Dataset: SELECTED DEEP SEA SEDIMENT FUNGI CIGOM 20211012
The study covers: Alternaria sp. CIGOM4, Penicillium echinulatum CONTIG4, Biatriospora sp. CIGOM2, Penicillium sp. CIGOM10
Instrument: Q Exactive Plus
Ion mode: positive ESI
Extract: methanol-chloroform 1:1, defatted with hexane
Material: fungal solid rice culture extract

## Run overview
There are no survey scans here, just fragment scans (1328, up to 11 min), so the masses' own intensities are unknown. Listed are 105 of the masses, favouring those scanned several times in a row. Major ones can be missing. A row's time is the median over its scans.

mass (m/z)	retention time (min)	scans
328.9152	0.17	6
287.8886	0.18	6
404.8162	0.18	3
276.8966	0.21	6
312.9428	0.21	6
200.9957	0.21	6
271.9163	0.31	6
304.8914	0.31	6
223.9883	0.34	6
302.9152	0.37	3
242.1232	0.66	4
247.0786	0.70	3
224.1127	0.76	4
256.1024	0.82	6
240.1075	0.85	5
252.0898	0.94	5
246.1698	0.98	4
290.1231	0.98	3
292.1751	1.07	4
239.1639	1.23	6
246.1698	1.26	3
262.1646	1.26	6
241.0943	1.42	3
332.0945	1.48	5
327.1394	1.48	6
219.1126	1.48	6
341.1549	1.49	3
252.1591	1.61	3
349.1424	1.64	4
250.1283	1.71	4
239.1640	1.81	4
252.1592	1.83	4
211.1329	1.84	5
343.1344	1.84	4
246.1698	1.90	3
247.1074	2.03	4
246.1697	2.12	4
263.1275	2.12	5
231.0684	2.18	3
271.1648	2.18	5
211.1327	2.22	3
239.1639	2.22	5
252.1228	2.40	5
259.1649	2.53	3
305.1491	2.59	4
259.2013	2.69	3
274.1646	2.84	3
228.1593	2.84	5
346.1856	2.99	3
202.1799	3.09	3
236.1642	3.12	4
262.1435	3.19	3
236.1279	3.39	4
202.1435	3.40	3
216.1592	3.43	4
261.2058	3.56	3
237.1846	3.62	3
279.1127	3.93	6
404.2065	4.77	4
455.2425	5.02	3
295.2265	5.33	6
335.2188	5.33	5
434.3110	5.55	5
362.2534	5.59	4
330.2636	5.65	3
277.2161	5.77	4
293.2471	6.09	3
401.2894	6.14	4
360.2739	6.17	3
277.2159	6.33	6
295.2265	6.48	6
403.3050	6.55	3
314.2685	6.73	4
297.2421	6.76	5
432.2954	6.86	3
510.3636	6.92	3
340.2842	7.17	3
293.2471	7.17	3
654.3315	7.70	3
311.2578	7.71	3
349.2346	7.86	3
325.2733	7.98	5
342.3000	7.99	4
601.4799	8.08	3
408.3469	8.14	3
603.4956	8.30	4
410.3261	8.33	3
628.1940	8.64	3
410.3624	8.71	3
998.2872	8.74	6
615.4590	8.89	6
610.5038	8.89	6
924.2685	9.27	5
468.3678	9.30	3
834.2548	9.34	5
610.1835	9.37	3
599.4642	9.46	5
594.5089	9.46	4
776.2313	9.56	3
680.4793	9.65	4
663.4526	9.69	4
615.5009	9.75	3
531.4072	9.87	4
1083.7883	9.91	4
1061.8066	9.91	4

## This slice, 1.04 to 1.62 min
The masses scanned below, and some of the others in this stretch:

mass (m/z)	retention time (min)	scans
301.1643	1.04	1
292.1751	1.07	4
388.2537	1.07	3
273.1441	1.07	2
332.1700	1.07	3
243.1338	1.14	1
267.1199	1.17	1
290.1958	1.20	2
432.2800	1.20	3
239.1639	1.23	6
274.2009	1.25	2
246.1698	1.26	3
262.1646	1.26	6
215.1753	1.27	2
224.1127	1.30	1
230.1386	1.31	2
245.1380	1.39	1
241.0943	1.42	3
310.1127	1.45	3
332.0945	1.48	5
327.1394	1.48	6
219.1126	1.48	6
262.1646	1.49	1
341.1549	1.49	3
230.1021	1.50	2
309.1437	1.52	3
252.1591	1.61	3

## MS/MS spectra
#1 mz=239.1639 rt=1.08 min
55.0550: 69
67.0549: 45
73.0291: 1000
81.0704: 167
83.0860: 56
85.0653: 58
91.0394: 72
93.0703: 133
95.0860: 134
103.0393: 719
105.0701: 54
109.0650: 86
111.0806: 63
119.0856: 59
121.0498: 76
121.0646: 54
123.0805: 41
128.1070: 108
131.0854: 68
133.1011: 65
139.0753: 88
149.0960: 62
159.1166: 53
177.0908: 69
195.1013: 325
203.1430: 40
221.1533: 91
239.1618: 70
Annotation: Composition C14H23O3+; not identified further. (p = 0.99).
Peaks:
239.1618 C14H23O3+ (precursor)
221.1533 C14H21O2+ loss of H2O
195.1013 C11H15O3+ loss of C3H8
177.0908 C11H13O2+
159.1166 C12H15+
149.0960 C10H13O+ loss of C4H10O2
139.0753 C8H11O2+
133.1011 C10H13+
131.0854 C10H11+
123.0805 C8H11O+
121.0646 C8H9O+
119.0856 C9H11+
111.0806 C7H11O+
109.0650 C7H9O+
105.0701 C8H9+
103.0393 C4H7O3+
95.0860 C7H11+
93.0703 C7H9+
91.0394 C3H7O3+
85.0653 C5H9O+
83.0860 C6H11+
81.0704 C6H9+
73.0291 C3H5O2+
67.0549 C5H7+
55.0550 C4H7+

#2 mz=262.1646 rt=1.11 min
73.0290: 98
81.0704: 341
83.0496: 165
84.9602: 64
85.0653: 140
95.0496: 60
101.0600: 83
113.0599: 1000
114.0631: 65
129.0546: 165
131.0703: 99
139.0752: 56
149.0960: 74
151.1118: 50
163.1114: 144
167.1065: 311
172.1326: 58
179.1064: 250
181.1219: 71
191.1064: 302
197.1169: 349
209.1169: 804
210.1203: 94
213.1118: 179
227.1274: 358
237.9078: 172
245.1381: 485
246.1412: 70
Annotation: Likely formula C12H20O5 ([M+NH4]+, ion C12H24NO5+). (p = 0.99).
Peaks:
245.1381 C12H21O5+ loss of NH3
227.1274 C12H19O4+ loss of H2O + NH3
213.1118 C11H17O4+
209.1169 C12H17O3+ loss of 2 H2O + NH3
197.1169 C11H17O3+
191.1064 C12H15O2+
181.1219 C11H17O2+
179.1064 C11H15O2+
172.1326 C9H18NO2+ loss of C3H6O3
167.1065 C10H15O2+
163.1114 C11H15O+
151.1118 C10H15O+
149.0960 C10H13O+
139.0752 C8H11O2+
131.0703 C6H11O3+
129.0546 C6H9O3+
113.0599 C6H9O2+
101.0600 C5H9O2+
95.0496 C6H7O+
85.0653 C5H9O+
83.0496 C5H7O+
81.0704 C6H9+
73.0290 C3H5O2+

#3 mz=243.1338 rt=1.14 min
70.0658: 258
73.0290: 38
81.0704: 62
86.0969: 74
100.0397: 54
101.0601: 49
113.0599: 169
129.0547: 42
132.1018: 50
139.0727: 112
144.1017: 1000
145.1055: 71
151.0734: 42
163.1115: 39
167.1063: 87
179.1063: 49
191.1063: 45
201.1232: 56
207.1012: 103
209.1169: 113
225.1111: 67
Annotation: Likely formula C11H18N2O4 ([M+H]+, ion C11H19N2O4+). (p = 0.79). Likely class: Carboxylic acids and derivatives.
Peaks:
201.1232 C9H17N2O3+ loss of C2H2O
167.1063 C10H15O2+ loss of CH4N2O2
144.1017 C7H14NO2+ loss of C4H5NO2
132.1018 C6H14NO2+
129.0547 C6H9O3+
113.0599 C6H9O2+
101.0601 C5H9O2+
100.0397 C4H6NO2+
86.0969 C5H12N+
81.0704 C6H9+
70.0658 C4H8N+

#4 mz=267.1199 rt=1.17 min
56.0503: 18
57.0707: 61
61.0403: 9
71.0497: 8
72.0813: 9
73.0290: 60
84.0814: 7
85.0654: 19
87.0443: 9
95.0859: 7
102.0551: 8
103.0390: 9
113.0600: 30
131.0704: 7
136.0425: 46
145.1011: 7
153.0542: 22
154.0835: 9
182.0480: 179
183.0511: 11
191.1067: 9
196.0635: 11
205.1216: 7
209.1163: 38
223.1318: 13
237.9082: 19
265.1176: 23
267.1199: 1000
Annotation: Composition C12H20NaO5+; not identified further. Another ion of the same compound would help confirm this.

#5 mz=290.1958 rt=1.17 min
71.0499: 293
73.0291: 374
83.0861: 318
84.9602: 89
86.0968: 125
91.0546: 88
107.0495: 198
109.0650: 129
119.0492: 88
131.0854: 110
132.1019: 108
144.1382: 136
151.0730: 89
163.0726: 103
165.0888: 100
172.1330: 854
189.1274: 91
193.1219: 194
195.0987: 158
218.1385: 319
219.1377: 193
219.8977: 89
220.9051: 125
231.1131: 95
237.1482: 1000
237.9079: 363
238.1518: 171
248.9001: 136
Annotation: Composition C14H28NO5+; not identified further. (p = 0.91).
Peaks:
237.1482 C14H21O3+ loss of 2 H2O + NH3
219.1377 C14H19O2+
218.1385 C10H20NO4+ loss of C4H8O
193.1219 C12H17O2+
189.1274 C13H17O+
172.1330 C9H18NO2+
131.0854 C10H11+
119.0492 C8H7O+
109.0650 C7H9O+
107.0495 C7H7O+
91.0546 C7H7+
83.0861 C6H11+
73.0291 C3H5O2+
71.0499 C4H7O+

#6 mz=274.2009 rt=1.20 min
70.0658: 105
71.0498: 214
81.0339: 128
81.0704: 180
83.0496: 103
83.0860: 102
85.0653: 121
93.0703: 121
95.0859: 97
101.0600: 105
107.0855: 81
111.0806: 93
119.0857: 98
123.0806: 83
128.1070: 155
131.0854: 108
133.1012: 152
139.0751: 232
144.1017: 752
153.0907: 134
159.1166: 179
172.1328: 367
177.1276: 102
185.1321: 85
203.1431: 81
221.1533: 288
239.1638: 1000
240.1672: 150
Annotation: Composition C14H28NO4+; not identified further. (p = 0.93).
Peaks:
239.1638 C14H23O3+ loss of H2O + NH3
221.1533 C14H21O2+ loss of 2 H2O + NH3
203.1431 C14H19O+
185.1321 C14H17+
177.1276 C12H17O+
172.1328 C9H18NO2+
159.1166 C12H15+
139.0751 C8H11O2+
133.1012 C10H13+
131.0854 C10H11+
123.0806 C8H11O+
119.0857 C9H11+
111.0806 C7H11O+
107.0855 C8H11+
101.0600 C5H9O2+
95.0859 C7H11+
93.0703 C7H9+
85.0653 C5H9O+
83.0860 C6H11+
83.0496 C5H7O+
81.0704 C6H9+
81.0339 C5H5O+
71.0498 C4H7O+

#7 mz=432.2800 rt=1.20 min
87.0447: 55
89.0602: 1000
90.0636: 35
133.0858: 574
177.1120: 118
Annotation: [M+NH4]+ of C18H38O10, probably Nonaethylene glycol, OCCOCCOCCOCCOCCOCCOCCOCCOCCO. (p = 0.87). Likely class: Organooxygen compounds.
Possible structures for C18H38O10 [M+NH4]+ (probability):
Nonaethylene glycol, OCCOCCOCCOCCOCCOCCOCCOCCOCCO (0.87)
not listed (0.13)
Peaks:
177.1120 C8H17O4+ from *CCOCCOCCOCCO
133.0858 C6H13O3+ from *CCOCCOCCO
89.0602 C4H9O2+ from *CCOCCO
87.0447 C4H7O2+

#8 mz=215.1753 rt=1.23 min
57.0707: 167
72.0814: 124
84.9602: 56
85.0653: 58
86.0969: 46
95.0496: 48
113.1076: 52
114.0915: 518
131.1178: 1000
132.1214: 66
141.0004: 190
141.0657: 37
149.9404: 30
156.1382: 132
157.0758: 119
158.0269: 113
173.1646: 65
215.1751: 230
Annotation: Likely formula C11H22N2O2 ([M+H]+, ion C11H23N2O2+). (p = 0.92).
Peaks:
215.1751 C11H23N2O2+ (precursor)
173.1646 C9H21N2O+ loss of C2H2O
156.1382 C9H18NO+ loss of C2H5NO
131.1178 C6H15N2O+ loss of C5H8O
114.0915 C6H12NO+
113.1076 C6H13N2+
95.0496 C6H7O+
86.0969 C5H12N+
85.0653 C5H9O+
72.0814 C4H10N+
57.0707 C4H9+

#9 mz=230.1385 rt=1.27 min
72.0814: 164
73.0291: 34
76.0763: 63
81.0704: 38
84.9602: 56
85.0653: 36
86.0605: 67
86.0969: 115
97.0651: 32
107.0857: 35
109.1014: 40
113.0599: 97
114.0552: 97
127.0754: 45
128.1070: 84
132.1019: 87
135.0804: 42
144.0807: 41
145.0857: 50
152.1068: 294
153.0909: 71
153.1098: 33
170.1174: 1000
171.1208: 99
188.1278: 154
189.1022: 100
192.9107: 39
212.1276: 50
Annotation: Composition C11H20NO4+; not identified further. (p = 1.00).
Peaks:
212.1276 C11H18NO3+ loss of H2O
188.1278 C9H18NO3+ loss of C2H2O
170.1174 C9H16NO2+ loss of C2H4O2
153.0909 C9H13O2+ loss of C2H7NO2
152.1068 C9H14NO+ loss of C2H6O3
145.0857 C7H13O3+ loss of C4H7NO
144.0807 C10H10N+
135.0804 C9H11O+
132.1019 C6H14NO2+ loss of C5H6O2
128.1070 C7H14NO+
127.0754 C7H11O2+
114.0552 C5H8NO2+
113.0599 C6H9O2+
86.0969 C5H12N+
86.0605 C4H8NO+
76.0763 C3H10NO+
72.0814 C4H10N+

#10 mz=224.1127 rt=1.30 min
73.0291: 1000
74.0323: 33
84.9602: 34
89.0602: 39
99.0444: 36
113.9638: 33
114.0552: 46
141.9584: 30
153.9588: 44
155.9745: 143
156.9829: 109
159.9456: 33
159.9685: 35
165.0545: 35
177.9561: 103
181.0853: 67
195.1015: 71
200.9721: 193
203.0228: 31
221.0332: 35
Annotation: Likely formula C8H14O6 ([M+NH4]+, ion C8H18NO6+). (p = 0.91).
Possible structures for C8H14O6 [M+NH4]+ (probability):
2-[2-(2-formyloxyethoxy)ethoxy]ethyl formate, O=COCCOCCOCCOC=O (0.18)
2-[2-(1,3-dioxolan-2-yloxy)ethoxy]-1,3-dioxolane, C1COC(OCCOC2OCCO2)O1 (0.07)
not listed (0.75)
Peaks:
73.0291 C3H5O2+

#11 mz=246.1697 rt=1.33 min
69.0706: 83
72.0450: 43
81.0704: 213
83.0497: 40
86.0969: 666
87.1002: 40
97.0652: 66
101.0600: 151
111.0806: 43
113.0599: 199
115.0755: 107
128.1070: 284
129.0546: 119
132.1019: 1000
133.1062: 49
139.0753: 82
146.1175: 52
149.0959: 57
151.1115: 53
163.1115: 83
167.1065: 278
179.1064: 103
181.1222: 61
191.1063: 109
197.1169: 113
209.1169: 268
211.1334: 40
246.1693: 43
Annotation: Composition C12H24NO4+; not identified further. (p = 0.99). Likely class: Carboxylic acids and derivatives.
Peaks:
246.1693 C12H24NO4+ (precursor)
197.1169 C11H17O3+
181.1222 C11H17O2+
179.1064 C11H15O2+
167.1065 C10H15O2+
163.1115 C11H15O+
151.1115 C10H15O+
149.0959 C10H13O+
146.1175 C7H16NO2+
132.1019 C6H14NO2+
129.0546 C6H9O3+
128.1070 C7H14NO+
115.0755 C6H11O2+
113.0599 C6H9O2+
111.0806 C7H11O+
101.0600 C5H9O2+
97.0652 C6H9O+
86.0969 C5H12N+
83.0497 C5H7O+
81.0704 C6H9+
72.0450 C3H6NO+
69.0706 C5H9+

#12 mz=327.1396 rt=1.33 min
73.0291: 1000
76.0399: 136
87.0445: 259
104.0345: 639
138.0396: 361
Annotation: By mass alone: 104.0345 C3H6NO3+, 87.0445 C4H7O2+.

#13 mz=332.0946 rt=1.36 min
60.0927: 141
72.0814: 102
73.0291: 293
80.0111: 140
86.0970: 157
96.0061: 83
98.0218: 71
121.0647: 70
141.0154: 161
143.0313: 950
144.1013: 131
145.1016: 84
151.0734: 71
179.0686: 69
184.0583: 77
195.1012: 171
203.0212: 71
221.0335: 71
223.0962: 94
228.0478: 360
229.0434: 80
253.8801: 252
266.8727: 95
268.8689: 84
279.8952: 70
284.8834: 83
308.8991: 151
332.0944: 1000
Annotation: By mass alone: 145.1016 C11H13+, 121.0647 C8H9O+, 86.0970 C5H12N+, 72.0814 C4H10N+.

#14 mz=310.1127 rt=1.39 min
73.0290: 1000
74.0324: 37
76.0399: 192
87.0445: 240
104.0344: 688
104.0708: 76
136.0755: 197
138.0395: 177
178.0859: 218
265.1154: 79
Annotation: By mass alone: 104.0708 C4H10NO2+, 104.0344 C3H6NO3+, 87.0445 C4H7O2+, 76.0399 C2H6NO2+.

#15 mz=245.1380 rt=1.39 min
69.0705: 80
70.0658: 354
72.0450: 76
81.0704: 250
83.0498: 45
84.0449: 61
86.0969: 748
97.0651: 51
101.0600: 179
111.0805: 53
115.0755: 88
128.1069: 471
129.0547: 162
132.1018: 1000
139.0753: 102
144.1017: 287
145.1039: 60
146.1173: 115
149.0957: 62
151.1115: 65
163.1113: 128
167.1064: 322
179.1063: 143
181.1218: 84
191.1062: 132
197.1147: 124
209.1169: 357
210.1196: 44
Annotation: Neutral losses: 2 H2O to 209.1169, 3 H2O to 191.1062. By mass alone: 129.0547 C6H9O3+, 128.1069 C7H14NO+, 115.0755 C6H11O2+, 111.0805 C7H11O+, 101.0600 C5H9O2+, 97.0651 C6H9O+, 86.0969 C5H12N+, 84.0449 C4H6NO+, 81.0704 C6H9+.

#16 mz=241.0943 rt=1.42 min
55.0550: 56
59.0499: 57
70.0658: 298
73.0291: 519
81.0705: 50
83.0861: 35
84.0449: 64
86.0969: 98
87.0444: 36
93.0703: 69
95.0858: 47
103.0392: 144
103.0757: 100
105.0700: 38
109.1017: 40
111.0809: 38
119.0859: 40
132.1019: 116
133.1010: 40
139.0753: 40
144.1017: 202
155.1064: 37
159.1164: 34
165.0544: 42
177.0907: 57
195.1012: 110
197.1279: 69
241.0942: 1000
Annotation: Likely formula C12H14N2O2 ([M+Na]+, ion C12H14N2NaO2+). (p = 0.72). Likely class: Indoles and derivatives. Another ion of the same compound would help confirm this.
Peaks:
241.0942 C12H14N2NaO2+ (precursor)
177.0907 C11H13O2+ loss of CHN2Na
139.0753 C8H11O2+
133.1010 C10H13+
119.0859 C9H11+
111.0809 C7H11O+
109.1017 C8H13+
105.0700 C8H9+
103.0757 C5H11O2+
95.0858 C7H11+
93.0703 C7H9+
87.0444 C4H7O2+
84.0449 C4H6NO+
83.0861 C6H11+
81.0705 C6H9+
73.0291 C3H5O2+
70.0658 C4H8N+
59.0499 C3H7O+
55.0550 C4H7+

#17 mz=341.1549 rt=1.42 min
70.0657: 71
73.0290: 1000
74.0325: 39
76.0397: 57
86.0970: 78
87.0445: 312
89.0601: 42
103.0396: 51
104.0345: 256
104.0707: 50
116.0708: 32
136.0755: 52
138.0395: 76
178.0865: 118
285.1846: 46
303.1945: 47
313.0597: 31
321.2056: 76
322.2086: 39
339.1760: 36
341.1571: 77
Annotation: By mass alone: 136.0755 C8H10NO+, 104.0345 C3H6NO3+, 103.0396 C4H7O3+, 87.0445 C4H7O2+, 86.0970 C5H12N+, 76.0397 C2H6NO2+, 70.0657 C4H8N+.

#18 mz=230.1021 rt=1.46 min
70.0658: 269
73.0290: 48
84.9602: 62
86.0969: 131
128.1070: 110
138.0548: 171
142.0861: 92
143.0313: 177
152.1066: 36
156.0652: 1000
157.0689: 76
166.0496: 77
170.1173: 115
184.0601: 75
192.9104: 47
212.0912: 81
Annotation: Likely formula C10H15NO5 ([M+H]+, ion C10H16NO5+). (p = 0.82).
Peaks:
212.0912 C10H14NO4+ loss of H2O
184.0601 C8H10NO4+ loss of C2H6O
166.0496 C8H8NO3+
156.0652 C7H10NO3+ loss of C3H6O2
142.0861 C7H12NO2+ loss of C3H4O3
138.0548 C7H8NO2+ loss of C3H8O3
128.1070 C7H14NO+
86.0969 C5H12N+
73.0290 C3H5O2+
70.0658 C4H8N+

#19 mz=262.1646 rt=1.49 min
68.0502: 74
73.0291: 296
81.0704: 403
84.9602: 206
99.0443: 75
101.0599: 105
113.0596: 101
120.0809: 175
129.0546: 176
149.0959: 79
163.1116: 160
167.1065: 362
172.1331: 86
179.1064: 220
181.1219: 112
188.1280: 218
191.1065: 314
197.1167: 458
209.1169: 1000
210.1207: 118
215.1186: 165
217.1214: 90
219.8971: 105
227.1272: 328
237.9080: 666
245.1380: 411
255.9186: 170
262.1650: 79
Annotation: Composition C12H24NO5+; not identified further. (p = 1.00).
Peaks:
262.1650 C12H24NO5+ (precursor)
245.1380 C12H21O5+ loss of NH3
227.1272 C12H19O4+ loss of H2O + NH3
209.1169 C12H17O3+ loss of 2 H2O + NH3
197.1167 C11H17O3+
191.1065 C12H15O2+
188.1280 C9H18NO3+ loss of C3H6O2
181.1219 C11H17O2+
179.1064 C11H15O2+
172.1331 C9H18NO2+ loss of C3H6O3
167.1065 C10H15O2+
163.1116 C11H15O+
149.0959 C10H13O+
129.0546 C6H9O3+
113.0596 C6H9O2+
101.0599 C5H9O2+
99.0443 C5H7O2+
81.0704 C6H9+
73.0291 C3H5O2+

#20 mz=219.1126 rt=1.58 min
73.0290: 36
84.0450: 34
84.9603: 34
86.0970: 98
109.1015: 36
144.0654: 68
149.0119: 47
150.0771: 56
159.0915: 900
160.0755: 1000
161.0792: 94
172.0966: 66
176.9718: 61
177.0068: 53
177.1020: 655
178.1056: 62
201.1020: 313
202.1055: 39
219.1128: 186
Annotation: Comes out with scan 16, and the two masses fit one molecule, C12H14N2O2, as [M+Na]+ there and [M+H]+ here. The ion is then C12H15N2O2+.
Peaks:
219.1128 C12H15N2O2+ (precursor)
201.1020 C12H13N2O+ loss of H2O
177.1020 C10H13N2O+ loss of C2H2O
160.0755 C10H10NO+ loss of C2H5NO
159.0915 C10H11N2+ loss of C2H4O2

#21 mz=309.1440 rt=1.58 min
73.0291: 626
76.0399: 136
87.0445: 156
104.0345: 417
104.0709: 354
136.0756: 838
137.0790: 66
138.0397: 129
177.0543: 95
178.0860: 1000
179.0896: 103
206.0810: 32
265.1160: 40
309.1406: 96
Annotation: By mass alone: 136.0756 C8H10NO+, 104.0709 C4H10NO2+, 104.0345 C3H6NO3+, 87.0445 C4H7O2+.

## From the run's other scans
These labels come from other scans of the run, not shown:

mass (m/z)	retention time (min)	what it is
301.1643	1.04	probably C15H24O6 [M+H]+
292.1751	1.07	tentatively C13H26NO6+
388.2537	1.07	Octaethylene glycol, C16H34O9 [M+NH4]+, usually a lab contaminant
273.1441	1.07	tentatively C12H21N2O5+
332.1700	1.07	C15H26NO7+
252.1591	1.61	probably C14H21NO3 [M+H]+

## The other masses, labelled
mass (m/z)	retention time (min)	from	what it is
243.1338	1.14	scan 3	probably C11H18N2O4 [M+H]+
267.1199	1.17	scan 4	probably C12H20NaO5+
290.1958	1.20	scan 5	C14H28NO5+
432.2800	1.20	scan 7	likely Nonaethylene glycol, C18H38O10 [M+NH4]+, usually a lab contaminant
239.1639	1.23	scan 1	C14H23O3+
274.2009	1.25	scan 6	C14H28NO4+
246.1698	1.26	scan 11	C12H24NO4+
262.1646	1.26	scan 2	probably C12H20O5 [M+NH4]+
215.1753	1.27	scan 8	probably C11H22N2O2 [M+H]+
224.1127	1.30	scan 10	probably C8H14O6 [M+NH4]+
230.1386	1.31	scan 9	C11H20NO4+
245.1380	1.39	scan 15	no label
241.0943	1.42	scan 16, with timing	probably [M+Na]+ of the molecule that gives 219.1126 (C12H14N2O2)
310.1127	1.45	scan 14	no label
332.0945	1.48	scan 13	no label
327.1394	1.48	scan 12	no label
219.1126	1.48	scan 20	probably C12H14N2O2 [M+H]+
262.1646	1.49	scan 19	C12H24NO5+
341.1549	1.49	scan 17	no label
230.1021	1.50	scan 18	probably C10H15NO5 [M+H]+
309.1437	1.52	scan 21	no label

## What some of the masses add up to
- At 1.48 min, 2 masses probably come from one molecule, C12H14N2O2: 219.1126 [M+H]+ and 241.0943 [M+Na]+.